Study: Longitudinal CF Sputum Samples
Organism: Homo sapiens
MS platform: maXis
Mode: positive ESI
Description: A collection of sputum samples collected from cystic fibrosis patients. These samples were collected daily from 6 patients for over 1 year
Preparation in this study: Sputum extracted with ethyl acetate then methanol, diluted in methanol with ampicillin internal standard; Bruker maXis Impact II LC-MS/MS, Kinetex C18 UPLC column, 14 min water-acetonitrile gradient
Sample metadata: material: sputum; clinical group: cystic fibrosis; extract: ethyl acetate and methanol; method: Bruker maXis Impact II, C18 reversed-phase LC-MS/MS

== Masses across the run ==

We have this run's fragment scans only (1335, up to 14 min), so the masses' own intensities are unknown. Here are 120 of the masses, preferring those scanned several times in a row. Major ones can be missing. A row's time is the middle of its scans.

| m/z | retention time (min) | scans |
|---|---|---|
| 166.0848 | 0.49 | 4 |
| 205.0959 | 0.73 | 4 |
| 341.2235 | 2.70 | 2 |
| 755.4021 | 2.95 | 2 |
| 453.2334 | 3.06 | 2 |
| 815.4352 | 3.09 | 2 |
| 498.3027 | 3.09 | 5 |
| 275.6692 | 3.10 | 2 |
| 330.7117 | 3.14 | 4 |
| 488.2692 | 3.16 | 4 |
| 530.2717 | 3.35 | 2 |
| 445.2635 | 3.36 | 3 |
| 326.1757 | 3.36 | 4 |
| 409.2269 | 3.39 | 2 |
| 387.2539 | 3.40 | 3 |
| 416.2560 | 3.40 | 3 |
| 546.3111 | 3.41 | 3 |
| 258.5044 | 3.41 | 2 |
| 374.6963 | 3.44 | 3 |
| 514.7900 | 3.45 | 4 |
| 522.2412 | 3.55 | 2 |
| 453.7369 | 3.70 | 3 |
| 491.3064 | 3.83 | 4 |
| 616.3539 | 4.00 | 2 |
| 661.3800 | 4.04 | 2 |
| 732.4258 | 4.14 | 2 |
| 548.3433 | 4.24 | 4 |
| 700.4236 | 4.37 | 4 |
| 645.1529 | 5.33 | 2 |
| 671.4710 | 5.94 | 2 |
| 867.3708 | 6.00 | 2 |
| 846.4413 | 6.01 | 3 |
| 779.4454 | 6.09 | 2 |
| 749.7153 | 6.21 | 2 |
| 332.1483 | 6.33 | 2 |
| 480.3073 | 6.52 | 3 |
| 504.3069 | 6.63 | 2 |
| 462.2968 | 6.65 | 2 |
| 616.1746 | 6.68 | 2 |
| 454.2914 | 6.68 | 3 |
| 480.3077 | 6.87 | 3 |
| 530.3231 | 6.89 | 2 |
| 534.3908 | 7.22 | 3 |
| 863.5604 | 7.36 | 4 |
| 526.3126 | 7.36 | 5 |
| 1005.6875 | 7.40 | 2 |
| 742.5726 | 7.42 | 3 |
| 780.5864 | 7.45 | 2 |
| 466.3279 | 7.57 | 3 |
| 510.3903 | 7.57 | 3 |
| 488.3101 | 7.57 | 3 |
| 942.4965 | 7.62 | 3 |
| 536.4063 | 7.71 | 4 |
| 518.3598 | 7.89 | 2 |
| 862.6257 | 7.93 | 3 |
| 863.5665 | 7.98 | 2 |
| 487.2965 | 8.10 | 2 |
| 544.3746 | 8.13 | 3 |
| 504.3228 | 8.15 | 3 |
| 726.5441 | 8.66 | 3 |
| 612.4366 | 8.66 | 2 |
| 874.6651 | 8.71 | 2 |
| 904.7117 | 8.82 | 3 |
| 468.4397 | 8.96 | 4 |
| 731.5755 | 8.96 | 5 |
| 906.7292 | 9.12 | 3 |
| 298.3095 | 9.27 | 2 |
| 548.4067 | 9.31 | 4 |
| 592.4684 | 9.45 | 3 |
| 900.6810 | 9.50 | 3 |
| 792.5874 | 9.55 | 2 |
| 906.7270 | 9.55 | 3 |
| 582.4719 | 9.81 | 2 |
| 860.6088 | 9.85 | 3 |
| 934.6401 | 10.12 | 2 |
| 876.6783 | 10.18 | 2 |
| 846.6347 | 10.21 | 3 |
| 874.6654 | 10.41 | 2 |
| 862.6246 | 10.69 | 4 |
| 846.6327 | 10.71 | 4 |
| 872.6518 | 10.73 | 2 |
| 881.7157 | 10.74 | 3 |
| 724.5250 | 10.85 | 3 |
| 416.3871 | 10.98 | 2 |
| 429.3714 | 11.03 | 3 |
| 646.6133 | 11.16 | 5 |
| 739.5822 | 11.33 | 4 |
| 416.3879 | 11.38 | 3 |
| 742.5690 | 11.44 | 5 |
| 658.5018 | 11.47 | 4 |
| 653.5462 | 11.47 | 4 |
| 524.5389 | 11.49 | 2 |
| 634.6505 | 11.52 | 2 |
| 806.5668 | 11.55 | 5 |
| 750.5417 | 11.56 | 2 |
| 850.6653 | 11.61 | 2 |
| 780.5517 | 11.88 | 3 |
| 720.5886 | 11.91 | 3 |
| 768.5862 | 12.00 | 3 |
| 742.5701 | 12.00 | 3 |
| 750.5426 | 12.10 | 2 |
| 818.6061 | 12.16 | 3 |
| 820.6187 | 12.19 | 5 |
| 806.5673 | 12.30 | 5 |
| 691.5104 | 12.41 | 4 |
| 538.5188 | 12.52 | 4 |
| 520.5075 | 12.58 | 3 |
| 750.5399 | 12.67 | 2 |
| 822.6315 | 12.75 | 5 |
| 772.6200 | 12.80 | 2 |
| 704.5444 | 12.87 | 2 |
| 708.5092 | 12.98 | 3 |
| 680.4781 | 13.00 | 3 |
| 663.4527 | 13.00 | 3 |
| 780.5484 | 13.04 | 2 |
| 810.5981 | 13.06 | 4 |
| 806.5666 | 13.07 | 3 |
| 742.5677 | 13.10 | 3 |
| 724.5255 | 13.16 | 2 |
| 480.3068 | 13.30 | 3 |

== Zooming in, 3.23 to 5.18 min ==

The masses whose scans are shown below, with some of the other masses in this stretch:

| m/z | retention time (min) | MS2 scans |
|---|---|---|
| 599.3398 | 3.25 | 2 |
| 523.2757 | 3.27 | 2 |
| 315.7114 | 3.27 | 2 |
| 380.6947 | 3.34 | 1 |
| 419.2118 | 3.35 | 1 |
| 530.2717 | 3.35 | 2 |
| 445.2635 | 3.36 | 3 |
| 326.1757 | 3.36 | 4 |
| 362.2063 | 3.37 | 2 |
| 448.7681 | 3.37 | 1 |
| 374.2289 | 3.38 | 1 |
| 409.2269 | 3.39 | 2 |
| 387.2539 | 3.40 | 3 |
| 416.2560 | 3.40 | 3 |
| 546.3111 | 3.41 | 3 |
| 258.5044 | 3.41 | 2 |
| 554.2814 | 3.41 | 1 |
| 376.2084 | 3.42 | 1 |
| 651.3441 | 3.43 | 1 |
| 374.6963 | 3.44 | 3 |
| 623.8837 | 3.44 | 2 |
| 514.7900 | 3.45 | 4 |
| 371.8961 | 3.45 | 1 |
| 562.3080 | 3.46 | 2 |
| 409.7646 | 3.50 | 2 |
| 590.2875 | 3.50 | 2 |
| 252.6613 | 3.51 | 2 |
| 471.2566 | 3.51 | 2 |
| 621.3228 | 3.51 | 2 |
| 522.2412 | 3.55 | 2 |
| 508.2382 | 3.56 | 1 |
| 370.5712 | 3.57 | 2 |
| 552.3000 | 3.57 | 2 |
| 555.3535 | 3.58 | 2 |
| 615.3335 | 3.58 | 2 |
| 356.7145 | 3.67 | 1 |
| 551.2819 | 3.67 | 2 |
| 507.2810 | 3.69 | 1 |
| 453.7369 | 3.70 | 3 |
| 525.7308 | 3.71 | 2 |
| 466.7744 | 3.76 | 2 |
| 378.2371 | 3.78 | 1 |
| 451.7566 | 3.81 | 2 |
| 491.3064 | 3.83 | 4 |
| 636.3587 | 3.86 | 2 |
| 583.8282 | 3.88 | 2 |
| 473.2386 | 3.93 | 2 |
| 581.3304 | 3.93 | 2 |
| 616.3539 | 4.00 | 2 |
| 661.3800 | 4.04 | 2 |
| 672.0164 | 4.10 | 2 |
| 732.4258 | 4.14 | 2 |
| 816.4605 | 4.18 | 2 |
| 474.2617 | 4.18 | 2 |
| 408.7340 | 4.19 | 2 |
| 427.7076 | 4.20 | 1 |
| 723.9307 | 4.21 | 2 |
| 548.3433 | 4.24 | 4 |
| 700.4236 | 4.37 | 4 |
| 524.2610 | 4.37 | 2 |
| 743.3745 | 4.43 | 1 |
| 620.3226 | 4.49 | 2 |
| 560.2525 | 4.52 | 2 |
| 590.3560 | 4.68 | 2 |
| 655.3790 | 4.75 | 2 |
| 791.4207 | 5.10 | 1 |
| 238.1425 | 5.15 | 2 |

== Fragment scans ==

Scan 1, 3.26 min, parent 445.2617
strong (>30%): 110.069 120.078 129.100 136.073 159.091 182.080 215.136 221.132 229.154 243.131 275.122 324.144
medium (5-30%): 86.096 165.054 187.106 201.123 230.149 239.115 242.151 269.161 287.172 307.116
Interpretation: Likely formula C20H36N4O7 ([M+H]+, ion C20H37N4O7+). This scan alone may not settle the call.
Peak assignments: 86.096: C5H12N+ | 159.091: C10H11N2+ | 165.054: C9H9O3+ | 182.080: C9H12NO3+ | 187.106: C8H15N2O3+ | 201.123: C9H17N2O3+ | 215.136: C10H19N2O3+ | 221.132: C17H17+ | 229.154: C11H21N2O3+ | 239.115: C15H15N2O+ | 242.151: C16H20NO+ | 243.131: C11H19N2O4+ | 269.161: C17H21N2O+ | 275.122: C11H19N2O6+ | 287.172: C17H23N2O2+

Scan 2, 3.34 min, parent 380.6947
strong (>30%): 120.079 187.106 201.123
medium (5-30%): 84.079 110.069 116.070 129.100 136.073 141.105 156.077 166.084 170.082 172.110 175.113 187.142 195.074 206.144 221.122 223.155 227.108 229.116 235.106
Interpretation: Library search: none. Formula: undetermined. Fragments with one fitting formula: 172.110 C12H14N+, 120.079 C8H10N+, 116.070 C5H10NO2+.

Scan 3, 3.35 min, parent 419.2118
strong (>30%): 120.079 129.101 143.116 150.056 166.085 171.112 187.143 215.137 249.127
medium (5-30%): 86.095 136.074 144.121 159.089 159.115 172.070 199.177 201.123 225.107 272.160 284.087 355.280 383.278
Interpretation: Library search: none. Formula: undetermined. Fragments with one fitting formula: 159.115 C12H15+, 86.095 C5H12N+.

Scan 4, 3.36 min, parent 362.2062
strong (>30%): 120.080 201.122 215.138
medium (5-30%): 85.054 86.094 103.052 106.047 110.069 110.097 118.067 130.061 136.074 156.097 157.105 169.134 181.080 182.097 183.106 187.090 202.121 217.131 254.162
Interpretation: Best ion formula, uncertain: C19H28N3O4+.
Peak assignments: 120.080: C8H10N+ | 136.074: C8H10NO+ | 201.122: C9H17N2O3+ | 202.121: C13H16NO+ | 215.138: C10H19N2O3+ | 217.131: C13H17N2O+ | 254.162: C16H20N3+
Possible structures (probability): Phe-Pro-Val, CC(C)C(NC(=O)C1CCCN1C(=O)C(N)Cc1ccccc1)C(=O)O as [M+H]+ 0.31 | Phe-Ile-Thr, CCC(C)C(NC(=O)C(N)Cc1ccccc1)C(=O)NC(C(=O)O)C(C)O as [M+H-H2O]+ 0.06 | something else 0.63

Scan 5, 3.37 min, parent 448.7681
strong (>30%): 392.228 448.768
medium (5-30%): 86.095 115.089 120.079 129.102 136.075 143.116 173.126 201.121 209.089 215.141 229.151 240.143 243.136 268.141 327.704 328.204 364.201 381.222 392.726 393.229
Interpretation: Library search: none. Formula: undetermined. Fragments with one fitting formula: 129.102 C6H13N2O+, 86.095 C5H12N+.

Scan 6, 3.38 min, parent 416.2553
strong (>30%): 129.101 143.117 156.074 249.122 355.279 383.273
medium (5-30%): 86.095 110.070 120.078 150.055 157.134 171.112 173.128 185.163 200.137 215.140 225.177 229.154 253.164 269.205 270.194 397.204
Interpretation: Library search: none. Formula: undetermined. Losses from the precursor: C6H10O4 to 270.194. Fragments with one fitting formula: 143.117 C7H15N2O+, 86.095 C5H12N+.

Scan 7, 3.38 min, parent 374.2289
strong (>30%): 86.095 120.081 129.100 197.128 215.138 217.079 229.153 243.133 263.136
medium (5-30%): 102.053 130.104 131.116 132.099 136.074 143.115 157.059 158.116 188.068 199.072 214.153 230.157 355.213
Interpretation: Best ion formula, uncertain: C17H32N3O6+.
Peak assignments: 86.095: C5H12N+ | 102.053: C4H8NO2+ | 120.081: C8H10N+ | 129.100: C6H13N2O+ | 131.116: C6H15N2O+ | 136.074: C8H10NO+ | 157.059: C6H9N2O3+ | 158.116: C8H16NO2+ | 188.068: C11H10NO2+ | 197.128: C10H17N2O2+ | 199.072: C11H9N3O+• | 214.153: C10H20N3O2+ | 215.138: C10H19N2O3+ | 217.079: C8H13N2O5+ | 229.153: C11H21N2O3+ | 243.133: C11H19N2O4+ | 263.136: C14H19N2O3+
Possible structures for C17H31N3O6 [M+H]+ (probability): Ile-Glu-Ile, CCC(C)C(N)C(=O)NC(CCC(=O)O)C(=O)NC(C(=O)O)C(C)CC 0.05 | Leu-Glu-Ile, CCC(C)C(NC(=O)C(CCC(=O)O)NC(=O)C(N)CC(C)C)C(=O)O 0.04 | Glu-Leu-Ile, CCC(C)C(NC(=O)C(CC(C)C)NC(=O)C(N)CCC(=O)O)C(=O)O 0.04 | Glu-Ile-Leu, CCC(C)C(NC(=O)C(N)CCC(=O)O)C(=O)NC(CC(C)C)C(=O)O 0.03 | something else 0.84

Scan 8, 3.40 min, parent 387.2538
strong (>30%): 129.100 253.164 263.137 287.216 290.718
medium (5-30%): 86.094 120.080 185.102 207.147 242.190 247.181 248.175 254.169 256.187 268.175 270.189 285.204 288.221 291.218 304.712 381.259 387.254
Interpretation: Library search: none. Formula: undetermined. Fragments with one fitting formula: 120.080 C8H10N+.

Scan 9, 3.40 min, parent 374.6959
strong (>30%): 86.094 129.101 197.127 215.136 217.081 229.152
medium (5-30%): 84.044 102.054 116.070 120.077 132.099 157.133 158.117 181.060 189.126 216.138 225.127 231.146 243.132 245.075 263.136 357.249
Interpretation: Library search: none. Formula: undetermined. Fragments with one fitting formula: 158.117 C8H16NO2+, 157.133 C8H17N2O+, 116.070 C5H10NO2+, 102.054 C4H8NO2+, 84.044 C4H6NO+.

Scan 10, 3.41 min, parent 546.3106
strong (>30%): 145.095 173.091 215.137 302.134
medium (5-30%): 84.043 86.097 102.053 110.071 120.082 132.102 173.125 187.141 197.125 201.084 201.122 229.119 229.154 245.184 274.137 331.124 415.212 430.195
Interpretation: Best ion formula, uncertain: C24H44N5O9+.
Peak assignments: 84.043: C4H6NO+ | 110.071: C5H8N3+ | 132.102: C6H14NO2+ | 145.095: C6H13N2O2+ | 173.091: C7H13N2O3+ | 201.084: C8H13N2O4+ | 201.122: C9H17N2O3+ | 215.137: C10H19N2O3+ | 229.154: C11H21N2O3+ | 245.184: C12H25N2O3+ | 274.137: C11H20N3O5+ | 302.134: C14H22O7+• | 415.212: C18H31N4O7+

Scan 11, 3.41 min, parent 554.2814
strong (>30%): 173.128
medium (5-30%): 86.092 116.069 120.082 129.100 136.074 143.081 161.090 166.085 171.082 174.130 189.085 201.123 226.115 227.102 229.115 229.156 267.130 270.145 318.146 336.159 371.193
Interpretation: Likely formula C25H39N5O9 ([M+H]+, ion C25H40N5O9+).
Peak assignments: 116.069: C5H10NO2+ | 129.100: C6H13N2O+ | 136.074: C8H10NO+ | 143.081: C6H11N2O2+ | 161.090: C6H13N2O3+ | 166.085: C9H12NO2+ | 173.128: C8H17N2O2+ | 189.085: C7H13N2O4+ | 201.123: C9H17N2O3+ | 226.115: C10H16N3O3+ | 227.102: C10H15N2O4+ | 229.156: C16H21O+ | 318.146: C9H24N3O9+ | 371.193: C21H27N2O4+

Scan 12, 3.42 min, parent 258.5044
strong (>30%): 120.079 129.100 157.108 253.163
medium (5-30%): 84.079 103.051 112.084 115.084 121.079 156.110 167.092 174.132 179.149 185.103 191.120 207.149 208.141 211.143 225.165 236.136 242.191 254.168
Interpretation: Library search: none. Formula: undetermined.

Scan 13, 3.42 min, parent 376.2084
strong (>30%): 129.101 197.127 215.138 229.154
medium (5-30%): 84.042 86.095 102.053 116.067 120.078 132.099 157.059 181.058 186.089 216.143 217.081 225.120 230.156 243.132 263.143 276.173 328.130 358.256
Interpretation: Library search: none. Formula: undetermined. Fragments with one fitting formula: 157.059 C6H9N2O3+, 102.053 C4H8NO2+, 86.095 C5H12N+.

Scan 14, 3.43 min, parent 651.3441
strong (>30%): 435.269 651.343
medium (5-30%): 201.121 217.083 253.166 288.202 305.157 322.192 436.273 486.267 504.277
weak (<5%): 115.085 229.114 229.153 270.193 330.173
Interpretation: Likely formula C29H46N8O9 ([M+H]+, ion C29H47N8O9+).
Peak assignments: 115.085: C5H11N2O+ | 201.121: C9H17N2O3+ | 229.153: C11H21N2O3+ | 253.166: C17H21N2+ | 270.193: C17H24N3+ | 651.343: C29H47N8O9+ (precursor)

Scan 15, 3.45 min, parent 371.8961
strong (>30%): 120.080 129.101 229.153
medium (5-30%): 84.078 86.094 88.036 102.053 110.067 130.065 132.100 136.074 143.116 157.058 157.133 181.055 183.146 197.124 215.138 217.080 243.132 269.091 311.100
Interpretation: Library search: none. Formula: undetermined. Fragments with one fitting formula: 157.133 C8H17N2O+, 130.065 C9H8N+, 120.080 C8H10N+, 102.053 C4H8NO2+, 86.094 C5H12N+.

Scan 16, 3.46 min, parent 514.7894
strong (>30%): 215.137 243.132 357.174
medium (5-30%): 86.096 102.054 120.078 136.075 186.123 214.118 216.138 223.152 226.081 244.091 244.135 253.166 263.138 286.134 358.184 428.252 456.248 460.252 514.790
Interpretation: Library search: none. Formula: undetermined. Fragments with one fitting formula: 136.075 C8H10NO+, 102.054 C4H8NO2+, 86.096 C5H12N+.

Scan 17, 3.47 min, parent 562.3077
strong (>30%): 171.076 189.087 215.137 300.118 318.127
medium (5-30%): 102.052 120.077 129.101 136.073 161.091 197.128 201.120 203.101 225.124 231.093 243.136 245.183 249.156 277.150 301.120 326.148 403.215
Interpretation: Likely formula C24H43N5O10 ([M+H]+, ion C24H44N5O10+).
Peak assignments: 129.101: C6H13N2O+ | 136.073: C6H8N4+• | 161.091: C6H13N2O3+ | 171.076: C7H11N2O3+ | 189.087: C10H11N3O+• | 197.128: C10H17N2O2+ | 203.101: C8H15N2O4+ | 215.137: C10H19N2O3+ | 231.093: C4H15N4O7+ | 243.136: C16H19O2+ | 245.183: C12H25N2O3+ | 318.127: C12H20N3O7+ | 403.215: C17H31N4O7+

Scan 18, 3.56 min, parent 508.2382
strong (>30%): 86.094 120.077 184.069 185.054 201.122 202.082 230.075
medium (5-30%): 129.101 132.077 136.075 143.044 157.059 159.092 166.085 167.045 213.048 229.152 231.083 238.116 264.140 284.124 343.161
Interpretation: Likely formula C23H33N5O8 ([M+H]+, ion C23H34N5O8+). Class: Polypeptides.
Peak assignments: 129.101: C6H13N2O+ | 136.075: C8H10NO+ | 143.044: C5H7N2O3+ | 157.059: C6H9N2O3+ | 166.085: C9H12NO2+ | 184.069: C7H10N3O3+ | 185.054: C7H9N2O4+ | 201.122: C9H17N2O3+ | 213.048: C8H9N2O5+ | 229.152: C11H21N2O3+ | 230.075: C8H12N3O5+ | 238.116: C11H16N3O3+ | 343.161: C19H23N2O4+
Possible structures for C23H33N5O8 [M+H]+ (probability): CC(C)CC(NC(=O)C(CC(=O)O)NC(=O)C(N)CC(N)=O)C(=O)NC(Cc1ccccc1)C(=O)O (in silico) 0.07 | CCC(C)C(NC(=O)C(CC(=O)O)NC(=O)C(N)CC(N)=O)C(=O)NC(Cc1ccccc1)C(=O)O (in silico) 0.03 | something else 0.90

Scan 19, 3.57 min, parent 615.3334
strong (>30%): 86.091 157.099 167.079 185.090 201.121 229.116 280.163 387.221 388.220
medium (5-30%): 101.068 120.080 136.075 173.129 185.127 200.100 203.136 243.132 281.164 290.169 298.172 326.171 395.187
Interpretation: Likely formula C27H46N6O10 ([M+H]+, ion C27H47N6O10+). Class: Polypeptides.
Peak assignments: 120.080: C8H10N+ | 136.075: C8H10NO+ | 157.099: C12H13+ | 167.079: C8H11N2O2+ | 185.090: C8H13N2O3+ | 185.127: C9H17N2O2+ | 201.121: C9H17N2O3+ | 203.136: C9H19N2O3+ | 280.163: C14H22N3O3+ | 290.169: C12H24N3O5+ | 298.172: C14H24N3O4+ | 388.220: C21H30N3O4+

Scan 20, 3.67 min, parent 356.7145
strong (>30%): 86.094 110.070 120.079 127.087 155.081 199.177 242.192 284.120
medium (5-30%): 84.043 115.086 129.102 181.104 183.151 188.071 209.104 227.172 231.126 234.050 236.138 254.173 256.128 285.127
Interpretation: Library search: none. Formula: undetermined. Fragments with one fitting formula: 127.087 C6H11N2O+, 120.079 C8H10N+, 115.086 C5H11N2O+, 110.070 C5H8N3+, 86.094 C5H12N+.

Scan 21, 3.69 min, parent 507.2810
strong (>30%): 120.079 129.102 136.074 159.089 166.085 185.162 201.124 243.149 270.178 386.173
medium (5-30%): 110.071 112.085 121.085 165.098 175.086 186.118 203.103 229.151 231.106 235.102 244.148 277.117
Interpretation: Likely formula C25H38N4O7 ([M+H]+, ion C25H39N4O7+).
Peak assignments: 110.071: C5H8N3+ | 120.079: C8H10N+ | 121.085: C5H13O3+ | 129.102: C6H13N2O+ | 136.074: C8H10NO+ | 166.085: C9H12NO2+ | 185.162: C10H21N2O+ | 201.124: C12H15N3+• | 203.103: C11H13N3O+• | 231.106: C8H15N4O4+ | 235.102: C7H15N4O5+ | 270.178: C13H24N3O3+ | 277.117: C14H17N2O4+ | 386.173: C16H26N4O7+•
Possible structures for C25H38N4O7 [M+H]+ (probability): CC(C)CC(NC(=O)C(NC(=O)C(N)CCC(=O)O)C(C)C)C(=O)NC(Cc1ccccc1)C(=O)O 0.38 | something else 0.62

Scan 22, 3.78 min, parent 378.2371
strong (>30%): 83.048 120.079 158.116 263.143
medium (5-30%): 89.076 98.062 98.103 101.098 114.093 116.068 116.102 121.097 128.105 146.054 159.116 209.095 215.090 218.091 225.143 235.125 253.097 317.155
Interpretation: Best ion formula, uncertain: C20H32N3O4+.
Peak assignments: 83.048: C5H7O+ | 116.068: C5H10NO2+ | 120.079: C8H10N+ | 121.097: C4H13N2O2+ | 128.105: C7H14NO+ | 146.054: C4H8N3O3+ | 158.116: C8H16NO2+ | 218.091: C11H12N3O2+

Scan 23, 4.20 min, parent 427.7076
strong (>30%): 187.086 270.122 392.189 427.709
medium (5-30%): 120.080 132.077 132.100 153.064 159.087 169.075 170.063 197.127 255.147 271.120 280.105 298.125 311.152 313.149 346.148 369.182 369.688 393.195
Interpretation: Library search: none. Formula: undetermined. Fragments with one fitting formula: 120.080 C8H10N+.

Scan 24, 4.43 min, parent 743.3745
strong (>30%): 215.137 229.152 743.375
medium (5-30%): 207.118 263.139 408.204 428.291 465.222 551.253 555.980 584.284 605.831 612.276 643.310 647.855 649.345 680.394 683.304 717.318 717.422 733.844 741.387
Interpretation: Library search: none. Formula: undetermined.

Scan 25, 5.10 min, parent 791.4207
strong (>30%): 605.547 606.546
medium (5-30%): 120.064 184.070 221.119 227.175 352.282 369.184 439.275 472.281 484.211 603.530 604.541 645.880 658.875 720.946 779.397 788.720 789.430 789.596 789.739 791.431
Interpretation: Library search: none. Formula: undetermined. Fragments with one fitting formula: 120.064 C4H10NO3+.

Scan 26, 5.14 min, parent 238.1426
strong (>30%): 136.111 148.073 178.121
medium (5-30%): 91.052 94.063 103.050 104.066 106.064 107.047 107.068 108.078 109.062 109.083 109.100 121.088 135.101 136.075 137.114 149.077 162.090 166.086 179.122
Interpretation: Likely formula C13H19NO3 ([M+H]+, ion C13H20NO3+).
Peak assignments: 91.052: C7H7+ | 94.063: C6H8N+ | 106.064: C7H8N+ | 109.100: C8H13+ | 121.088: C8H11N+• | 135.101: C6H15O3+ | 136.075: C8H10NO+ | 136.111: C9H14N+ | 148.073: C9H10NO+ (C4H10O2 lost) | 162.090: C10H12NO+ (C3H8O2 lost) | 166.086: C9H12NO2+ (C4H8O lost) | 178.121: C11H16NO+ (C2H4O2 lost)

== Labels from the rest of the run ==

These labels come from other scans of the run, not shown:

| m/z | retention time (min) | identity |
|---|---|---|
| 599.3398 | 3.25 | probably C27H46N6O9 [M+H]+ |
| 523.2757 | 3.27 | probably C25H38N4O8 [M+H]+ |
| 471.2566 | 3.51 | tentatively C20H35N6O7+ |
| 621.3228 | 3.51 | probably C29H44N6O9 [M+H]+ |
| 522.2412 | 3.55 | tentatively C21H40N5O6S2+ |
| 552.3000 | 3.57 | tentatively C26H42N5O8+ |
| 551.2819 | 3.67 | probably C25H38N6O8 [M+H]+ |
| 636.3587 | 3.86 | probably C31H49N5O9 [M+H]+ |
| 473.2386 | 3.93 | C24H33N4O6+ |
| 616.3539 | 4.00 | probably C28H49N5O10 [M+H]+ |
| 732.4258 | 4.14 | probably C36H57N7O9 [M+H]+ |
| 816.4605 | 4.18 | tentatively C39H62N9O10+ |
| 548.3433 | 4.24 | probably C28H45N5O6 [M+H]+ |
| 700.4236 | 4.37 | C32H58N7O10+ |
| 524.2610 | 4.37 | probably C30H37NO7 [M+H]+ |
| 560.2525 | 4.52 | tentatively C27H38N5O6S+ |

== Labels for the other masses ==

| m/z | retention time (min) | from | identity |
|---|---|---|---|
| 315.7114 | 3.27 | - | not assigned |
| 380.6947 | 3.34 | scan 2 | not assigned |
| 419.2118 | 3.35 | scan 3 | not assigned |
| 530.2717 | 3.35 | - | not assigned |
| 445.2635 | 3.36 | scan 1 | probably C20H36N4O7 [M+H]+ |
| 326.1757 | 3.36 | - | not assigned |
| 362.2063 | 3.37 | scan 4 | tentatively C19H28N3O4+ |
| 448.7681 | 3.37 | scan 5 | not assigned |
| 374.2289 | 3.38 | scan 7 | tentatively C17H32N3O6+ |
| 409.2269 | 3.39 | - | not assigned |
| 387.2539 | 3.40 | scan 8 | not assigned |
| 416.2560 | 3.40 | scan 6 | not assigned |
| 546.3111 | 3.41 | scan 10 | tentatively C24H44N5O9+ |
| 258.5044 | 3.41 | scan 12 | not assigned |
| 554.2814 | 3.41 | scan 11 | probably C25H39N5O9 [M+H]+ |
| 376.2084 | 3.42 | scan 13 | not assigned |
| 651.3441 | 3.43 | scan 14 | probably C29H46N8O9 [M+H]+ |
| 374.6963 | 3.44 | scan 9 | not assigned |
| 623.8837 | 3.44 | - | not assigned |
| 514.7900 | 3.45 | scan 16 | not assigned |
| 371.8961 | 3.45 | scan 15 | not assigned |
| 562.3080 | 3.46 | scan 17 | probably C24H43N5O10 [M+H]+ |
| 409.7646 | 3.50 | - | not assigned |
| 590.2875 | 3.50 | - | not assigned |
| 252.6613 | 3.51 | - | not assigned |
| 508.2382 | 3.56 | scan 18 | probably C23H33N5O8 [M+H]+ |
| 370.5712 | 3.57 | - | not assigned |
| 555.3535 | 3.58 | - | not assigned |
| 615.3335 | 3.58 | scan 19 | probably C27H46N6O10 [M+H]+ |
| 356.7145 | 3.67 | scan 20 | not assigned |
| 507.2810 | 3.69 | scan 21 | probably C25H38N4O7 [M+H]+ |
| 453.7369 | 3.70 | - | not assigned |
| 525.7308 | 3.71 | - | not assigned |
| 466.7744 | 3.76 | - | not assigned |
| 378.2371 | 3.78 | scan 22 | tentatively C20H32N3O4+ |
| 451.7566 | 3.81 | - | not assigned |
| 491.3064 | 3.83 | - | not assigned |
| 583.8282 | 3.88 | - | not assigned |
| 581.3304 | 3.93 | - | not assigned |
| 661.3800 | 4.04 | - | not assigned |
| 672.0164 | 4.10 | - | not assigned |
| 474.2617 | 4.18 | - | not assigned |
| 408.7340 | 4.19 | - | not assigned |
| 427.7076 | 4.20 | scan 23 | not assigned |
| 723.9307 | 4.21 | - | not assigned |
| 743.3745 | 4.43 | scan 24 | not assigned |
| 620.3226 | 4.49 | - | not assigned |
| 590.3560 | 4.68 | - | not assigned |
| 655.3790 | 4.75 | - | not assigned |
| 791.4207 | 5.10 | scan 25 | not assigned |
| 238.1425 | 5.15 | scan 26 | probably C13H19NO3 [M+H]+ |